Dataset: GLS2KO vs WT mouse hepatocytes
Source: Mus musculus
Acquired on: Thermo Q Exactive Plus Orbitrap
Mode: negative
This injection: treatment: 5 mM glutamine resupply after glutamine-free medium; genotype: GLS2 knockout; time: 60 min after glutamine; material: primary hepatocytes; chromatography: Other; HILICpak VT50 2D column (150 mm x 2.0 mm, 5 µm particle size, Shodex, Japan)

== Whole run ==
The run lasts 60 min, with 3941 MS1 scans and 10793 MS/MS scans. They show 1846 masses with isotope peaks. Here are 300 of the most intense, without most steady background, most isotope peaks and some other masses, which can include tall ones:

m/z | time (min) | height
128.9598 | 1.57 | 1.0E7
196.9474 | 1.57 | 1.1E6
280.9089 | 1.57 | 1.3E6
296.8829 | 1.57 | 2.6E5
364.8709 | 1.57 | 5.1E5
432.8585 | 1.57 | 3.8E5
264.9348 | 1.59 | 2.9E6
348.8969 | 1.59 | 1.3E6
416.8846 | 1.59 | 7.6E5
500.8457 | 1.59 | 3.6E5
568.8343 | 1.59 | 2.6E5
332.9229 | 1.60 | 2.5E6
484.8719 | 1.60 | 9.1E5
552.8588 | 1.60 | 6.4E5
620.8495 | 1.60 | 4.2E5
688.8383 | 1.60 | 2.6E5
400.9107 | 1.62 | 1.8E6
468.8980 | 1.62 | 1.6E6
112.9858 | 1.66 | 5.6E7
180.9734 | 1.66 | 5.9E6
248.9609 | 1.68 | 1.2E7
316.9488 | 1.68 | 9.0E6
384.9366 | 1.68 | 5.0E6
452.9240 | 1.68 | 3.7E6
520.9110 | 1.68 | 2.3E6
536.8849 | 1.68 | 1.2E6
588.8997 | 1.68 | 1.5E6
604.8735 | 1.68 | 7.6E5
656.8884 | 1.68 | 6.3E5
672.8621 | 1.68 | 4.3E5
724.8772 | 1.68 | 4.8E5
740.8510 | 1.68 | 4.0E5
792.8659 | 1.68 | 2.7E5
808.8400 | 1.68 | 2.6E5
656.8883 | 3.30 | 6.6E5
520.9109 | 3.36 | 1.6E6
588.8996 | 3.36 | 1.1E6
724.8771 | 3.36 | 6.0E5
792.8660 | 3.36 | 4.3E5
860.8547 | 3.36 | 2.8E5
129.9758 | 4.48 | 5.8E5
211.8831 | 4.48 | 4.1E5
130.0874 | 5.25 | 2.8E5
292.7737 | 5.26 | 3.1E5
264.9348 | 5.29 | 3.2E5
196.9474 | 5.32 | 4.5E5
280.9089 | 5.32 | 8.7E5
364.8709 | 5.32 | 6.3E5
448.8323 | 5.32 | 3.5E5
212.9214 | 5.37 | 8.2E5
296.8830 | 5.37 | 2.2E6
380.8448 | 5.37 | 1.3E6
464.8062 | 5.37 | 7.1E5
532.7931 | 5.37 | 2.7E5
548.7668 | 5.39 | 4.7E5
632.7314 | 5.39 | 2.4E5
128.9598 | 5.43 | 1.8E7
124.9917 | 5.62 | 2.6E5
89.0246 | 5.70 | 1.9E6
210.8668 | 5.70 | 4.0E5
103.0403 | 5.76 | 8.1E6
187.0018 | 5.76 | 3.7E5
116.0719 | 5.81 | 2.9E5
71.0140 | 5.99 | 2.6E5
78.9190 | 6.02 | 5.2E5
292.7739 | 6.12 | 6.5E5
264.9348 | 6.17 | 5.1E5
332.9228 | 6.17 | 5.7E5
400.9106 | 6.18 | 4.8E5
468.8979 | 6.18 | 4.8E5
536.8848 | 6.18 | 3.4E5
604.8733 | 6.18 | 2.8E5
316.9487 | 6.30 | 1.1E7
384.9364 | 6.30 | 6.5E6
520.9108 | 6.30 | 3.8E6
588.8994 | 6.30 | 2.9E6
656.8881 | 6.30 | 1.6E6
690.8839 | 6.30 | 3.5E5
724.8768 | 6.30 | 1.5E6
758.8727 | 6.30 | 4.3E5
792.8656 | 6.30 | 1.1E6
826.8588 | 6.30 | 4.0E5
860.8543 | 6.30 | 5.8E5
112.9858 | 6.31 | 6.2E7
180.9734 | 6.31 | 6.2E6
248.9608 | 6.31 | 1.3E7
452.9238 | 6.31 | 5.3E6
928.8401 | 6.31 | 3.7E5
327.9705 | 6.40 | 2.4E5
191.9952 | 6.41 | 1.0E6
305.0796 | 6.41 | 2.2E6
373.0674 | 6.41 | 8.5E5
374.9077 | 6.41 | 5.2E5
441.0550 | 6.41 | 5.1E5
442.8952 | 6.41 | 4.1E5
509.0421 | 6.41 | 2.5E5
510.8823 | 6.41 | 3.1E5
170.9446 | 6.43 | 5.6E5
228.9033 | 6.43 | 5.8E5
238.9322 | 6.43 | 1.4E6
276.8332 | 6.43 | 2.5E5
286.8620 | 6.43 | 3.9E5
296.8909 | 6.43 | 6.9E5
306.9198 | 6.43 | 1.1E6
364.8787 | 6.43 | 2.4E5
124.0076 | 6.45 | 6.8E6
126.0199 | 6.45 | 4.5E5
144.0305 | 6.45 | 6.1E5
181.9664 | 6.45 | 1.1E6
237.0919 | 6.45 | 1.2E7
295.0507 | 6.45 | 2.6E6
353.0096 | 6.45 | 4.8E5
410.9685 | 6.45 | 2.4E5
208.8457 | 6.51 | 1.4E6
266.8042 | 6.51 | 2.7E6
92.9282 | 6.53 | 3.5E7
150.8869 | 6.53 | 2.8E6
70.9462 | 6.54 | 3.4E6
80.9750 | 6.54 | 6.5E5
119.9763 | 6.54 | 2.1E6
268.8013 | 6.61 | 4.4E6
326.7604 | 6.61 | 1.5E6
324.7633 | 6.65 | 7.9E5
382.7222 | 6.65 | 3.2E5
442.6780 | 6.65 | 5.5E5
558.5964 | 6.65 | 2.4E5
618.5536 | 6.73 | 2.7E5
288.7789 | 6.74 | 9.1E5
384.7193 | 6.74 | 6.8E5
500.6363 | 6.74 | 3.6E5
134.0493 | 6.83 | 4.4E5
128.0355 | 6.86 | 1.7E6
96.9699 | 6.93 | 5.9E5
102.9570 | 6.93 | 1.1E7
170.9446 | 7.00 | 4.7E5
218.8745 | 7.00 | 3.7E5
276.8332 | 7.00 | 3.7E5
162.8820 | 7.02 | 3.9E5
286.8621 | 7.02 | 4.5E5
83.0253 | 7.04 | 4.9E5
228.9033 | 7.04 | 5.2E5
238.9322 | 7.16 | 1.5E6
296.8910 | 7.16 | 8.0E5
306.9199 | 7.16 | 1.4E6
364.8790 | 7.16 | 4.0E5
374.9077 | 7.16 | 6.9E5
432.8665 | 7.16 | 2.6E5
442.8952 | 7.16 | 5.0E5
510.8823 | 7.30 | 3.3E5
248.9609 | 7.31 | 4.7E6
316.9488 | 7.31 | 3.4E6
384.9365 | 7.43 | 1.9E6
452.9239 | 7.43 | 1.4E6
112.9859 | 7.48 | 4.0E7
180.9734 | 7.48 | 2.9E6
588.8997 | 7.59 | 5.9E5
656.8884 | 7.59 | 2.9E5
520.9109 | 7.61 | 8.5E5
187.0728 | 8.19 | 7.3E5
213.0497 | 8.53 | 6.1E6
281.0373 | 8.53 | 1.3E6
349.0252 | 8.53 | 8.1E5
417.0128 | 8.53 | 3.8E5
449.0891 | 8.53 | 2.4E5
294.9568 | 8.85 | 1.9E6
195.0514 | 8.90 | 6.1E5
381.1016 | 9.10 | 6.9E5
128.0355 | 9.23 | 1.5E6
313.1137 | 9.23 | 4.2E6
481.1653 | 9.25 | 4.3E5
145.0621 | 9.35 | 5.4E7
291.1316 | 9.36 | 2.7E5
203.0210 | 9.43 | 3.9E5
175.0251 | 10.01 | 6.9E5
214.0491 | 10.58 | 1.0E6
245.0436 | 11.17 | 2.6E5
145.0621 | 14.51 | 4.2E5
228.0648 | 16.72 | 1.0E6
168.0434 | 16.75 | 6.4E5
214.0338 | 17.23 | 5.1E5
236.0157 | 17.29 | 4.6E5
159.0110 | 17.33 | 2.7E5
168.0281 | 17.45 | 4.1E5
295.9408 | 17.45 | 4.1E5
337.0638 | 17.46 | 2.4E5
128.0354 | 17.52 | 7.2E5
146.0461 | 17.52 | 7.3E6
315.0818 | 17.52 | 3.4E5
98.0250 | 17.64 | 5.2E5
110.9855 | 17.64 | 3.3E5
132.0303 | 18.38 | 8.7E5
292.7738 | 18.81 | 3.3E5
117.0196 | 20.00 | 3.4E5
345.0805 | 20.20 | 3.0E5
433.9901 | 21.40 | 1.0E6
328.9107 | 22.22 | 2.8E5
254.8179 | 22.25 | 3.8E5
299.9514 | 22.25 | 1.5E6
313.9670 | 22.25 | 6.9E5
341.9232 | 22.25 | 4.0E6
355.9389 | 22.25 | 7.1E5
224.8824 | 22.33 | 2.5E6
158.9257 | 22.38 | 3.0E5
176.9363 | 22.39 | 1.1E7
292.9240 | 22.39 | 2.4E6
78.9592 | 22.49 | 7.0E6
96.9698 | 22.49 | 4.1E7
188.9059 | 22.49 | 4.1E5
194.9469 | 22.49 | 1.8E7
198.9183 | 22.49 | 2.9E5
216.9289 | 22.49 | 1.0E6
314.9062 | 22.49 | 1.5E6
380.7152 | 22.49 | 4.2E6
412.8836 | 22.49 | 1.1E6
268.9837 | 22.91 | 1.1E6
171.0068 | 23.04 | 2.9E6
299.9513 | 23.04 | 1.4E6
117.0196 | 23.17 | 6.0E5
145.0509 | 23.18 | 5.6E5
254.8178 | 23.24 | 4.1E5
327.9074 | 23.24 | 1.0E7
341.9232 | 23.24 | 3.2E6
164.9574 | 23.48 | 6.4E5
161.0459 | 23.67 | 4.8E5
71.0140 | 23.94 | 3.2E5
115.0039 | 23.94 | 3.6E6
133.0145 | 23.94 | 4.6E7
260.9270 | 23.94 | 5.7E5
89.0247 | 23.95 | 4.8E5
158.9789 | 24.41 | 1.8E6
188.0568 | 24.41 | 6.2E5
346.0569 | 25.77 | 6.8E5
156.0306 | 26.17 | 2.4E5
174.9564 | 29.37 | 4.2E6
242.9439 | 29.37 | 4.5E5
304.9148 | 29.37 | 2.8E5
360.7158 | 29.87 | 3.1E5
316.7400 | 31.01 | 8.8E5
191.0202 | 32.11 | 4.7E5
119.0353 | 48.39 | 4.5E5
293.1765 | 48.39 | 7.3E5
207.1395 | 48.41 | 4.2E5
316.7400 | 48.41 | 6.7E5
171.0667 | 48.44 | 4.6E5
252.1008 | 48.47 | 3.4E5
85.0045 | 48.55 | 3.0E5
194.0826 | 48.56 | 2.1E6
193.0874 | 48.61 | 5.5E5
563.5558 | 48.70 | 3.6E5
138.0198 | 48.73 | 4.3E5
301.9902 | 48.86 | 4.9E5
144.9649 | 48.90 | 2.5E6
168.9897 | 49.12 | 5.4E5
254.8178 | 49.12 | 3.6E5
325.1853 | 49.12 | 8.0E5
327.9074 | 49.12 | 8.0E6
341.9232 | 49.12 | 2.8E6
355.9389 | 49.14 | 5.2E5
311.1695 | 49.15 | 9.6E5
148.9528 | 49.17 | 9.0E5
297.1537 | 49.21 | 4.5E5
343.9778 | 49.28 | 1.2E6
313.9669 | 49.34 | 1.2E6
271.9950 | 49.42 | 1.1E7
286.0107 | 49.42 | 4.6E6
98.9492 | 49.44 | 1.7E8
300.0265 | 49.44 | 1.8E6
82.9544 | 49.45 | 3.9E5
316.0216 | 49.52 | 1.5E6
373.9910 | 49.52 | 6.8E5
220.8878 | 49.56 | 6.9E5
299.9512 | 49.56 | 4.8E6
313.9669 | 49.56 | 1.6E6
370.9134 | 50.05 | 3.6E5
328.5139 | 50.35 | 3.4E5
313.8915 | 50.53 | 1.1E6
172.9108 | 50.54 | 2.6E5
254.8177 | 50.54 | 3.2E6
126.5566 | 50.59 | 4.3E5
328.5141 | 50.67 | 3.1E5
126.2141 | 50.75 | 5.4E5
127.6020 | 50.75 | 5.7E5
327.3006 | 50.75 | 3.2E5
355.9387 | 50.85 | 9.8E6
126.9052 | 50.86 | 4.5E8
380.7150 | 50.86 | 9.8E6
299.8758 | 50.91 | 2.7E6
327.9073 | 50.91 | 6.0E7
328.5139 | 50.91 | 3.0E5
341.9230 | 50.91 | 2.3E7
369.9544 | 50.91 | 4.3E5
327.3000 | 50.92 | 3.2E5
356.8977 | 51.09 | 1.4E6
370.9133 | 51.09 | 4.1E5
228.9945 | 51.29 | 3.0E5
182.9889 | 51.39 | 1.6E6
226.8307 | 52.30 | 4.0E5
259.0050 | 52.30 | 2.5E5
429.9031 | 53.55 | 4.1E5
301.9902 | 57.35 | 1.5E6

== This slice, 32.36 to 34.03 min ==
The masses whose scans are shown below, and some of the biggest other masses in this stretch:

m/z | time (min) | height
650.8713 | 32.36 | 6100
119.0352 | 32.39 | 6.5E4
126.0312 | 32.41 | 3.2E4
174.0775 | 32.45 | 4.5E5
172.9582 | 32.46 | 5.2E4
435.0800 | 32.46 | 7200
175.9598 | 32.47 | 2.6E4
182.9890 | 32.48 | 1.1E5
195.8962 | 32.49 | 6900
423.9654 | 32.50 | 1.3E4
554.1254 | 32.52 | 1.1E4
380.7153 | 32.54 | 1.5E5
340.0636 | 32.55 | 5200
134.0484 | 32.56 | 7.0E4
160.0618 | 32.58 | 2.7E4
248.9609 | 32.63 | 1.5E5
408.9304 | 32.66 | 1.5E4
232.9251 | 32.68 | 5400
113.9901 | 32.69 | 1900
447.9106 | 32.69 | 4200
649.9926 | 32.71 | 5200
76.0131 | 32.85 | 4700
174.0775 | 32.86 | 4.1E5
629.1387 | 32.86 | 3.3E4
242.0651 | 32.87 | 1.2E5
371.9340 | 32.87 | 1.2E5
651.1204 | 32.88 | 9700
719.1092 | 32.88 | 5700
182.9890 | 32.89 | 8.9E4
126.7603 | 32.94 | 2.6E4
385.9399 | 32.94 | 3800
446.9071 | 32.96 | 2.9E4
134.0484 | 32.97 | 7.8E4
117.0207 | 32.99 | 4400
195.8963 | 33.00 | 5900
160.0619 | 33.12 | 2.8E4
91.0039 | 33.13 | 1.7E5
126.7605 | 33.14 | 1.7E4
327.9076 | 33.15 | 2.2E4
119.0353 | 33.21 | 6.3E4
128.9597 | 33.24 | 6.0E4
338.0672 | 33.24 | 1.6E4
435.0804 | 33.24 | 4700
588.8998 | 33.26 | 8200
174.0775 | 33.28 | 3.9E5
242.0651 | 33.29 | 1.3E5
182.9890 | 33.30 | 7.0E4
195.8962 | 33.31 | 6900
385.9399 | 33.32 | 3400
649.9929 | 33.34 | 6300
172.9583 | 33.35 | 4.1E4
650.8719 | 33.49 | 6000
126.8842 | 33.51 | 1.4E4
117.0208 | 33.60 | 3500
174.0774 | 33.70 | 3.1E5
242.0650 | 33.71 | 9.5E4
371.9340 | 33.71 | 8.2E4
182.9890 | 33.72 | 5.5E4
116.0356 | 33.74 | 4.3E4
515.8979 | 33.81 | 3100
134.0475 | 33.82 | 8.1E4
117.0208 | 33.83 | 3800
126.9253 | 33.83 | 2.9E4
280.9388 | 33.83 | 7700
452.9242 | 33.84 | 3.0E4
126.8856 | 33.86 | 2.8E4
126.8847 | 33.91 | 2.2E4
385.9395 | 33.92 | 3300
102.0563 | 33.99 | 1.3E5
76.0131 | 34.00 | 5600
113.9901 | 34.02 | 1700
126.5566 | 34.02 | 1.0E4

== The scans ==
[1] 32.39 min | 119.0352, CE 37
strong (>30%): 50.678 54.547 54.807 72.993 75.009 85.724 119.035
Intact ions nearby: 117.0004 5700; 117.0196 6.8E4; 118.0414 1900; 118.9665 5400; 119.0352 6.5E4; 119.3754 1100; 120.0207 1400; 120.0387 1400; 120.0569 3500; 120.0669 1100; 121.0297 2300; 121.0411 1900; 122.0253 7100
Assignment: Composition C4H7O4-; not identified further.
Peak formulas, by exact mass: 119.035 C4H7O4- precursor | 75.009 C2H3O3- loss of C2H4O | 72.993 C2HO3- loss of C2H6O

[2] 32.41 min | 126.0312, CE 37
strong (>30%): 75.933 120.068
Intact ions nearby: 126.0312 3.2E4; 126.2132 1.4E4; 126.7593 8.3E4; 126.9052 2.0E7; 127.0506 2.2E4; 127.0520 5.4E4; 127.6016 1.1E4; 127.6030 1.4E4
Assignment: Ion formula probably C4H4N3O2-. A better scan would help confirm this. Much of the strong signal is not assigned to this ion. The spectrum may be mixed.

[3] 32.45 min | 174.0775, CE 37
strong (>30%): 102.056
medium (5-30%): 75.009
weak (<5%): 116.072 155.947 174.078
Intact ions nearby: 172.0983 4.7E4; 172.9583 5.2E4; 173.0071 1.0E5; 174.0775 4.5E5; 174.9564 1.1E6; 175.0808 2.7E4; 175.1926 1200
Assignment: C7H12NO4-; most likely C7H13NO4 as [M-H]-. No structure assigned.
Peak formulas, by exact mass: 174.078 C7H12NO4- precursor | 102.056 C4H8NO2- loss of C3H4O2 | 75.009 C2H3O3- loss of C5H9NO

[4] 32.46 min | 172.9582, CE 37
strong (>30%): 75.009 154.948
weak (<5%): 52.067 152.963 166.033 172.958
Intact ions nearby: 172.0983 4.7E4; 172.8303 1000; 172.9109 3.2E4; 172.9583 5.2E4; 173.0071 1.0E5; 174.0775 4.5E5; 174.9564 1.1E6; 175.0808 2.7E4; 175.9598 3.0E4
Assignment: Mass differences fit H2O to 154.948. The spectrum may be mixed.

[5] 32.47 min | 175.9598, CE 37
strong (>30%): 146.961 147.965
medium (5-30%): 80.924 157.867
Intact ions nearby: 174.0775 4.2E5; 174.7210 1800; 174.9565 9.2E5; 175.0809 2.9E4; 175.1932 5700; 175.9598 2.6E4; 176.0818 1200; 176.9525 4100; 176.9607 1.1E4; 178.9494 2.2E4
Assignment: Reads as inorganic or metal-containing ion.

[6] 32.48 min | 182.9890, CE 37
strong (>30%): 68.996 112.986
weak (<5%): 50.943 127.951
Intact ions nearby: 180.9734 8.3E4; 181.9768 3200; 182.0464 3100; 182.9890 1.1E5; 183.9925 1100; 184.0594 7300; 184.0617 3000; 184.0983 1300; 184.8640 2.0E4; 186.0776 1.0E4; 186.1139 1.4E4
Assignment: Composition C3HF6O2-; not identified further.
Peak formulas, by exact mass: 112.986 C2F3O2- loss of CHF3 | 68.996 CF3-

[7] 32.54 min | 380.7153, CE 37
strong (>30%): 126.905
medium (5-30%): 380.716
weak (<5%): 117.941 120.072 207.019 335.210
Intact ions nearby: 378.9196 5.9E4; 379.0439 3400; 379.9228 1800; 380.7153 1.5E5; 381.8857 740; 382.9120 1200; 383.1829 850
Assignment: Reads as inorganic or metal-containing ion.

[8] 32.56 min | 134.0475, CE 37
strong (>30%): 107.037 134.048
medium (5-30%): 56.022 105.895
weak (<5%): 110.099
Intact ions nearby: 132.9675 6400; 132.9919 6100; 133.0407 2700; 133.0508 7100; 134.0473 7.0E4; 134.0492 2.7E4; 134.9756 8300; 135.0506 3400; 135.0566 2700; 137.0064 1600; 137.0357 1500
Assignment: C5H4N5-; most likely C5H5N5 as [M-H]-. No structure assigned.
Chance of each structure for C5H5N5 [M-H]-: Adenine, Nc1nc[nH]c2ncnc1-2, p=49% | 1H-Pyrazolo[3,4-d]pyrimidin-4-amine, Nc1ncnc2[nH]ncc12, p=4% | not listed, p=47%
Peak formulas, by exact mass: 134.048 C5H4N5- precursor | 107.037 C4H3N4- loss of HCN

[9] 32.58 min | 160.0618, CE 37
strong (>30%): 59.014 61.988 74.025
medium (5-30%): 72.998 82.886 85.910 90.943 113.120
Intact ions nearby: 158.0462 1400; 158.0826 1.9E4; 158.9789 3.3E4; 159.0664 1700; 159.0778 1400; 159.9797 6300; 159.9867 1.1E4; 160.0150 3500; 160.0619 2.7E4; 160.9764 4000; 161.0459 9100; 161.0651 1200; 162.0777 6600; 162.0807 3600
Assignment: Composition C6H10NO4-; not identified further.
Peak formulas, by exact mass: 74.025 C2H4NO2- loss of C4H6O2 | 59.014 C2H3O2-

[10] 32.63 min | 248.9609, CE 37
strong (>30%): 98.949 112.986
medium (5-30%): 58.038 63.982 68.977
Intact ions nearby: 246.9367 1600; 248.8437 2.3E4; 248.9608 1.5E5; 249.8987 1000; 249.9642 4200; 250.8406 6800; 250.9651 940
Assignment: Reads as inorganic or metal-containing ion.

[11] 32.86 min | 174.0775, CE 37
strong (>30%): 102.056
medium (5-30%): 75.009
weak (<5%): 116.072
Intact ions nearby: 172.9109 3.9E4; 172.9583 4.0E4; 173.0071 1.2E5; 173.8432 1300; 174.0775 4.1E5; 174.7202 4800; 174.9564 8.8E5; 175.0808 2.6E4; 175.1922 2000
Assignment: C7H12NO4-; most likely C7H13NO4 as [M-H]-. No structure assigned.
Peak formulas, by exact mass: 102.056 C4H8NO2- loss of C3H4O2 | 75.009 C2H3O3- loss of C5H9NO

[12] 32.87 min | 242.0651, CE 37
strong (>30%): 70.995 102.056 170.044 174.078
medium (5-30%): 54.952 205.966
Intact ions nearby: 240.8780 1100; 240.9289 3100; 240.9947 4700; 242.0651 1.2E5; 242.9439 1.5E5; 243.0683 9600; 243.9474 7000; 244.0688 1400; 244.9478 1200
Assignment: C8H13NNaO6-; most likely C7H13NO4 as [M-H+HCOONa]-. No structure assigned. This ion alone may not settle the call.
Peak formulas, by exact mass: 174.078 C7H12NO4- loss of CHNaO2 | 170.044 C5H9NNaO4- loss of C3H4O2 | 102.056 C4H8NO2-

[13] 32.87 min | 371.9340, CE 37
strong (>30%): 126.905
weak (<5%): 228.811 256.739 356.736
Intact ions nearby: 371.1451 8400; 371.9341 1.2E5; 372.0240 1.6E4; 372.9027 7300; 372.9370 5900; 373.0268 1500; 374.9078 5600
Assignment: Reads as inorganic or metal-containing ion.

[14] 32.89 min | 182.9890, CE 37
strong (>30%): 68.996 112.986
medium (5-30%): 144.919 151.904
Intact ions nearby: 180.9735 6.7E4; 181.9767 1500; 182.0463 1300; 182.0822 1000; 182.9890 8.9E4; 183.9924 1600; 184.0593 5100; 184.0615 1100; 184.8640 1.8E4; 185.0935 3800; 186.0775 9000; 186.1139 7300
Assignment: Composition C3HF6O2-; not identified further.
Peak formulas, by exact mass: 112.986 C2F3O2- loss of CHF3 | 68.996 CF3-

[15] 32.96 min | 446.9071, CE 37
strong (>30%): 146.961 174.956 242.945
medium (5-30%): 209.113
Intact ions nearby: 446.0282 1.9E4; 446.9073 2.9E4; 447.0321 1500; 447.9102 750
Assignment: Reads as inorganic or metal-containing ion.

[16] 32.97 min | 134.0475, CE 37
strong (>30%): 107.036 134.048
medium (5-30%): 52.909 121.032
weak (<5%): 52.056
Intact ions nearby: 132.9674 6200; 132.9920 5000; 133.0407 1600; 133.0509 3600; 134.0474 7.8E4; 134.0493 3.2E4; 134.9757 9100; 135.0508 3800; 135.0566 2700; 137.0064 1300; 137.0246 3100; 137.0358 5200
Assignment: Tentatively Adenine, Nc1nc[nH]c2ncnc1-2 or a related isomer (C5H5N5, [M-H]-).
Chance of each structure for C5H5N5 [M-H]-: Adenine, Nc1nc[nH]c2ncnc1-2, p=49% | 1H-Pyrazolo[3,4-d]pyrimidin-4-amine, Nc1ncnc2[nH]ncc12, p=3% | not listed, p=48%
Peak formulas, by exact mass: 134.048 C5H4N5- precursor | 107.036 C4H3N4- loss of HCN

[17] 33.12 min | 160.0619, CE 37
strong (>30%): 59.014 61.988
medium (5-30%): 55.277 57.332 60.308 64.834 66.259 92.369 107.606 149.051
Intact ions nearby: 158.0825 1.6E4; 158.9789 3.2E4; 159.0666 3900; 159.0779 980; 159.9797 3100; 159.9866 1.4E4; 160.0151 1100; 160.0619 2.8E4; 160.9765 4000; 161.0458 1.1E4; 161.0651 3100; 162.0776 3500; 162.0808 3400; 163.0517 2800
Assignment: Composition C6H10NO4-; not identified further.
Peak formulas, by exact mass: 59.014 C2H3O2-

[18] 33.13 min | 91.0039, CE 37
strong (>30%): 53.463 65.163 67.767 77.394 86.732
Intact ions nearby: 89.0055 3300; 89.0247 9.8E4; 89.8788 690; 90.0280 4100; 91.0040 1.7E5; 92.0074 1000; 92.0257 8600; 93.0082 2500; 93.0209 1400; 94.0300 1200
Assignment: Ion formula probably C2H3O4-. This ion alone may not settle the call. Much of the strong signal is not assigned to this ion.

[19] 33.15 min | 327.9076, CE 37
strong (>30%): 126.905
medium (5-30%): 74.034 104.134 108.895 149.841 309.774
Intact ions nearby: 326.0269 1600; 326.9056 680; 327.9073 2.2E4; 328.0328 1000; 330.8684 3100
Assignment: Reads as inorganic or metal-containing ion.

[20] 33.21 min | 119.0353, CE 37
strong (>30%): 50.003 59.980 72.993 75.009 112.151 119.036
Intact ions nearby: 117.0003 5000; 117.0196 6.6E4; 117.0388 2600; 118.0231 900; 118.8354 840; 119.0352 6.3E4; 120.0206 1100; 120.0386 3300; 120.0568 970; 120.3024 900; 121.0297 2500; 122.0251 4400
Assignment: Composition C4H7O4-; not identified further.
Peak formulas, by exact mass: 119.036 C4H7O4- precursor | 75.009 C2H3O3- loss of C2H4O | 72.993 C2HO3- loss of C2H6O

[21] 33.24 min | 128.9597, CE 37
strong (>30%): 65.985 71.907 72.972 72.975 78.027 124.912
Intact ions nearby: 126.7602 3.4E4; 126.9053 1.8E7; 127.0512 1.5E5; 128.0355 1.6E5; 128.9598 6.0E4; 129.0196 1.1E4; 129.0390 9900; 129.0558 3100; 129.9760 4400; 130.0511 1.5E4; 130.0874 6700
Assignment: Reads as inorganic or metal-containing ion.

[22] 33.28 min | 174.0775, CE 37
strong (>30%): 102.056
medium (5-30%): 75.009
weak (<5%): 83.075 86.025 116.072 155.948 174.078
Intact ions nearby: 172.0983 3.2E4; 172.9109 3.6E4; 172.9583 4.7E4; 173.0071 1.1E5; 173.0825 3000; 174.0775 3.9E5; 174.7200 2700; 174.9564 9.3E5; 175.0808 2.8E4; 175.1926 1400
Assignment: Composition C7H12NO4-; not identified further. Class: Carboxylic acids and derivatives.
Peak formulas, by exact mass: 174.078 C7H12NO4- precursor | 102.056 C4H8NO2- loss of C3H4O2 | 75.009 C2H3O3- loss of C5H9NO

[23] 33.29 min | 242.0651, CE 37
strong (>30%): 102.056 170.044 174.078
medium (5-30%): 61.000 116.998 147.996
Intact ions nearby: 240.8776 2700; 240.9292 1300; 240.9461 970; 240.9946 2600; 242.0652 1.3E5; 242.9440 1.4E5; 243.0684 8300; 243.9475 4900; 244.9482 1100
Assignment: C8H13NNaO6-; most likely C7H13NO4 as [M-H+HCOONa]-. No structure assigned. This ion alone may not settle the call.
Peak formulas, by exact mass: 174.078 C7H12NO4- loss of CHNaO2 | 170.044 C5H9NNaO4- loss of C3H4O2 | 102.056 C4H8NO2-

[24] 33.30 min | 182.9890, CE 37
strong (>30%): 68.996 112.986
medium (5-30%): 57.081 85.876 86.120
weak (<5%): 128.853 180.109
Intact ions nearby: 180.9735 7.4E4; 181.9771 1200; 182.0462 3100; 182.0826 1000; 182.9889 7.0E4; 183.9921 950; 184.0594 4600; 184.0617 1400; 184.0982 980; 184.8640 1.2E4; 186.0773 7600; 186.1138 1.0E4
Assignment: Composition C3HF6O2-; not identified further.
Peak formulas, by exact mass: 112.986 C2F3O2- loss of CHF3 | 68.996 CF3-

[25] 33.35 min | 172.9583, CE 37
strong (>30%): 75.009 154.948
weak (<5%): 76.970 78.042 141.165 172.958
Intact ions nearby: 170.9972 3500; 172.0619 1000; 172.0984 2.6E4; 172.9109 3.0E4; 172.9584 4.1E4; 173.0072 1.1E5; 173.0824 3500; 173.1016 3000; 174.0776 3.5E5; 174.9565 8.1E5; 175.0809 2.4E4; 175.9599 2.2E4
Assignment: Mass differences fit H2O to 154.948. The spectrum may be mixed.

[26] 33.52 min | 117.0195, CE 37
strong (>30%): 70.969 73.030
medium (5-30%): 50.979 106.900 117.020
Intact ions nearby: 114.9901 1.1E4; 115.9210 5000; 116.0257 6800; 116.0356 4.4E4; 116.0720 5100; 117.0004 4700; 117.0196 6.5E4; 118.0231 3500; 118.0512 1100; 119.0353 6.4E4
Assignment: C4H5O4-; most likely C4H6O4 as [M-H]-. No structure assigned.
Chance of each structure for C4H6O4 [M-H]-: Succinic acid, O=C(O)CCC(=O)O, p=37% | not listed, p=63%
Peak formulas, by exact mass: 117.020 C4H5O4- precursor | 73.030 C3H5O2- loss of CO2

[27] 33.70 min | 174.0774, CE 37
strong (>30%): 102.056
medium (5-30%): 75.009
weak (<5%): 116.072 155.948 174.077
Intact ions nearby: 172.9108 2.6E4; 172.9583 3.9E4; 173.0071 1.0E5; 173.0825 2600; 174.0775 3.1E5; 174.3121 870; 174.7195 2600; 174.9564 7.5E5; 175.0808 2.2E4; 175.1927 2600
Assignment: C7H12NO4-; most likely C7H13NO4 as [M-H]-. No structure assigned.
Peak formulas, by exact mass: 174.077 C7H12NO4- precursor | 102.056 C4H8NO2- loss of C3H4O2 | 75.009 C2H3O3- loss of C5H9NO

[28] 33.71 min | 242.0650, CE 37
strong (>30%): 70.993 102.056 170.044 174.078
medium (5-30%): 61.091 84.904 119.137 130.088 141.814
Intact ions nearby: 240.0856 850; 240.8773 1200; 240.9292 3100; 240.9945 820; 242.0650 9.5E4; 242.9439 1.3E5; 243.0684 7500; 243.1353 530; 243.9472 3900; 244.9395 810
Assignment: C8H13NNaO6-; most likely C7H13NO4 as [M-H+HCOONa]-. No structure assigned. Class: Carboxylic acids and derivatives. This ion alone may not settle the call.
Peak formulas, by exact mass: 174.078 C7H12NO4- loss of CHNaO2 | 170.044 C5H9NNaO4- loss of C3H4O2 | 130.088 C6H12NO2- | 102.056 C4H8NO2-

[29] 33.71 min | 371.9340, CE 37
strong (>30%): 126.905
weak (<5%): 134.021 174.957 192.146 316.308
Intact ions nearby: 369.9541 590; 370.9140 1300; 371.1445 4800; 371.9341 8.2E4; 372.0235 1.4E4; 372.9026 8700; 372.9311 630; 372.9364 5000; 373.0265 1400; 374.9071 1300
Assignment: Reads as inorganic or metal-containing ion.

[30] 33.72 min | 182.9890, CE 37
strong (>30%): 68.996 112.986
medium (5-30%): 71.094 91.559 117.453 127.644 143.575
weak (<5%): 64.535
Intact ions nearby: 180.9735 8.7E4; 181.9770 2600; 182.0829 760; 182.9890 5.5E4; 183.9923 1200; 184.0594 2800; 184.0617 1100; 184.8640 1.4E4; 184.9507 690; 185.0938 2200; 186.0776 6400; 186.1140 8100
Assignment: Composition C3HF6O2-; not identified further.
Peak formulas, by exact mass: 112.986 C2F3O2- loss of CHF3 | 68.996 CF3-

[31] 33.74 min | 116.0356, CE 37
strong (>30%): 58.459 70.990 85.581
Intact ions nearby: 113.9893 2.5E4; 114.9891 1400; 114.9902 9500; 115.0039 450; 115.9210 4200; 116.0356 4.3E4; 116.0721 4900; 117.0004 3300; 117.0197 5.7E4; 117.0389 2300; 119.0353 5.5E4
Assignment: Composition C4H6NO3-; not identified further. A better scan would help confirm this. Much of the strong signal is not assigned to this ion.

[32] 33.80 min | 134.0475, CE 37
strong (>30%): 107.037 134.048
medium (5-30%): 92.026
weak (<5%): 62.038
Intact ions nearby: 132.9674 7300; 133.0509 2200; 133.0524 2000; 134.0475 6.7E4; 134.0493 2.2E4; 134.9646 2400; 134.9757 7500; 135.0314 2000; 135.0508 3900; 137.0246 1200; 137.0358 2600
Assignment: Tentatively Adenine, Nc1nc[nH]c2ncnc1-2 (C5H5N5, [M-H]-).
Chance of each structure for C5H5N5 [M-H]-: Adenine, Nc1nc[nH]c2ncnc1-2, p=52% | 1H-Pyrazolo[3,4-d]pyrimidin-4-amine, Nc1ncnc2[nH]ncc12, p=15% | not listed, p=33%
Peak formulas, by exact mass: 134.048 C5H4N5- precursor | 107.037 C4H3N4- loss of HCN | 92.026 C4H2N3- loss of CH2N2

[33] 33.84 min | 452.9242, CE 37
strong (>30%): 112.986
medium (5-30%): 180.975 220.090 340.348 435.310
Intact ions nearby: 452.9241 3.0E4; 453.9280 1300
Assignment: Reads as inorganic or metal-containing ion.

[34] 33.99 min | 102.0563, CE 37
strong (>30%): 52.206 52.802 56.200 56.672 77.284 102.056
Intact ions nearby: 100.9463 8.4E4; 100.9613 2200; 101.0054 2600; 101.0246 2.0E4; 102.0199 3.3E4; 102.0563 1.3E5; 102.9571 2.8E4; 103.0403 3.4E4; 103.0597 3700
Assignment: Composition C4H8NO2-; not identified further. A better scan would help confirm this. Much of the strong signal is not assigned to this ion.

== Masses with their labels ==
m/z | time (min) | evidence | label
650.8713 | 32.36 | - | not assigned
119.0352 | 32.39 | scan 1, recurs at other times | C4H7O4- (perhaps background, or a peak's tail)
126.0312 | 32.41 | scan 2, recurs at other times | tentatively C4H4N3O2- (the spectrum may be mixed) (perhaps background, or a peak's tail)
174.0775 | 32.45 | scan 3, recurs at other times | probably C7H13NO4 [M-H]- (perhaps background, or a peak's tail)
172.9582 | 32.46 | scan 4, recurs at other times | not assigned (perhaps background, or a peak's tail)
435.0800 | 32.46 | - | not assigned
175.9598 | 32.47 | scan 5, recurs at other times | probably an inorganic or metal-containing ion (perhaps background, or a peak's tail)
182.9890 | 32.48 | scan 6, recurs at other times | C3HF6O2- (perhaps background, or a peak's tail)
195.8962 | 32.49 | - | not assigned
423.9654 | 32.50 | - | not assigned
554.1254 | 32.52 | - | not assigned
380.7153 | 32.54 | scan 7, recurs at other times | probably an inorganic or metal-containing ion (perhaps background, or a peak's tail)
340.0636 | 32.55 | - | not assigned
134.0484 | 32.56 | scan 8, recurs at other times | probably C5H5N5 [M-H]- (perhaps background, or a peak's tail)
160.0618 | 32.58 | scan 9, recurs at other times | C6H10NO4- (perhaps background, or a peak's tail)
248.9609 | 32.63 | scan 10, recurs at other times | probably an inorganic or metal-containing ion (perhaps background, or a peak's tail)
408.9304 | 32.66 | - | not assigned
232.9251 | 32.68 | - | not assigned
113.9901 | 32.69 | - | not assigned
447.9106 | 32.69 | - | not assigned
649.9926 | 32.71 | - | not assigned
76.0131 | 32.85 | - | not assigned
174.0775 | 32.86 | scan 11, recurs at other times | probably C7H13NO4 [M-H]- (perhaps background, or a peak's tail)
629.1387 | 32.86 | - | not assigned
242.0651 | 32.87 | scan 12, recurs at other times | probably C7H13NO4 [M-H+HCOONa]- (perhaps background, or a peak's tail)
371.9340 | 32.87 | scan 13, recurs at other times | probably an inorganic or metal-containing ion (perhaps background, or a peak's tail)
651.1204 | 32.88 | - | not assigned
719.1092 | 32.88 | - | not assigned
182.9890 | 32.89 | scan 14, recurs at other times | C3HF6O2- (perhaps background, or a peak's tail)
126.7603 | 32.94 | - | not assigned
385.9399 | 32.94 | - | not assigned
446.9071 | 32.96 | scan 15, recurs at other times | probably an inorganic or metal-containing ion (perhaps background, or a peak's tail)
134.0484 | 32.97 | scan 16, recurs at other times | tentatively Adenine or an isomer, C5H5N5 [M-H]- (perhaps background, or a peak's tail)
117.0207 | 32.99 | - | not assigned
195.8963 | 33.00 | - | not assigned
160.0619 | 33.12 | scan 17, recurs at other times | C6H10NO4- (perhaps background, or a peak's tail)
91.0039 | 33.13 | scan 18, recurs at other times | tentatively C2H3O4- (the spectrum may be mixed) (perhaps background, or a peak's tail)
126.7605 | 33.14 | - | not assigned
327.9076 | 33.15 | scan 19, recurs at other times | probably an inorganic or metal-containing ion (perhaps background, or a peak's tail)
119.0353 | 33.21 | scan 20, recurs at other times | C4H7O4- (perhaps background, or a peak's tail)
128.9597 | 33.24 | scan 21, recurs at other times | probably an inorganic or metal-containing ion (perhaps background, or a peak's tail)
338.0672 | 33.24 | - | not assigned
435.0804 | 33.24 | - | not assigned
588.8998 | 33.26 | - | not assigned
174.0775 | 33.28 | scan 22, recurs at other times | C7H12NO4- (perhaps background, or a peak's tail)
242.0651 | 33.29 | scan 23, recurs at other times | probably C7H13NO4 [M-H+HCOONa]- (perhaps background, or a peak's tail)
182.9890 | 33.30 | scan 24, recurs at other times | C3HF6O2- (perhaps background, or a peak's tail)
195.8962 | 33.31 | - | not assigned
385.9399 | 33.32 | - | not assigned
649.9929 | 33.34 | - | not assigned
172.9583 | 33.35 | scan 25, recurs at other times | not assigned (perhaps background, or a peak's tail)
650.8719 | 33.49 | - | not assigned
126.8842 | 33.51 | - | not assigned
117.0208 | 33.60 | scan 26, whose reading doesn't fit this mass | not assigned
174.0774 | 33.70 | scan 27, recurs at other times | probably C7H13NO4 [M-H]- (perhaps background, or a peak's tail)
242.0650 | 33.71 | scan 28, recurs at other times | probably C7H13NO4 [M-H+HCOONa]- (perhaps background, or a peak's tail)
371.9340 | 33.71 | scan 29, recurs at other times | probably an inorganic or metal-containing ion (perhaps background, or a peak's tail)
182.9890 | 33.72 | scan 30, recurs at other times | C3HF6O2- (perhaps background, or a peak's tail)
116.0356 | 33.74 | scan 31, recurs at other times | probably C4H6NO3- (the spectrum may be mixed) (perhaps background, or a peak's tail)
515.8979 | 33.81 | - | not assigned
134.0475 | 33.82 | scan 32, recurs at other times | tentatively Adenine, C5H5N5 [M-H]- (perhaps background, or a peak's tail)
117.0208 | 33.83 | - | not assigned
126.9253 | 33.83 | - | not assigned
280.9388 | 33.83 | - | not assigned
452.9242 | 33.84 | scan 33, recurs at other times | probably an inorganic or metal-containing ion (perhaps background, or a peak's tail)
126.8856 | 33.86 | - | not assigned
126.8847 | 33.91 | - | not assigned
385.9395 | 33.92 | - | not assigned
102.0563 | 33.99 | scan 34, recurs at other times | probably C4H8NO2- (the spectrum may be mixed) (perhaps background, or a peak's tail)
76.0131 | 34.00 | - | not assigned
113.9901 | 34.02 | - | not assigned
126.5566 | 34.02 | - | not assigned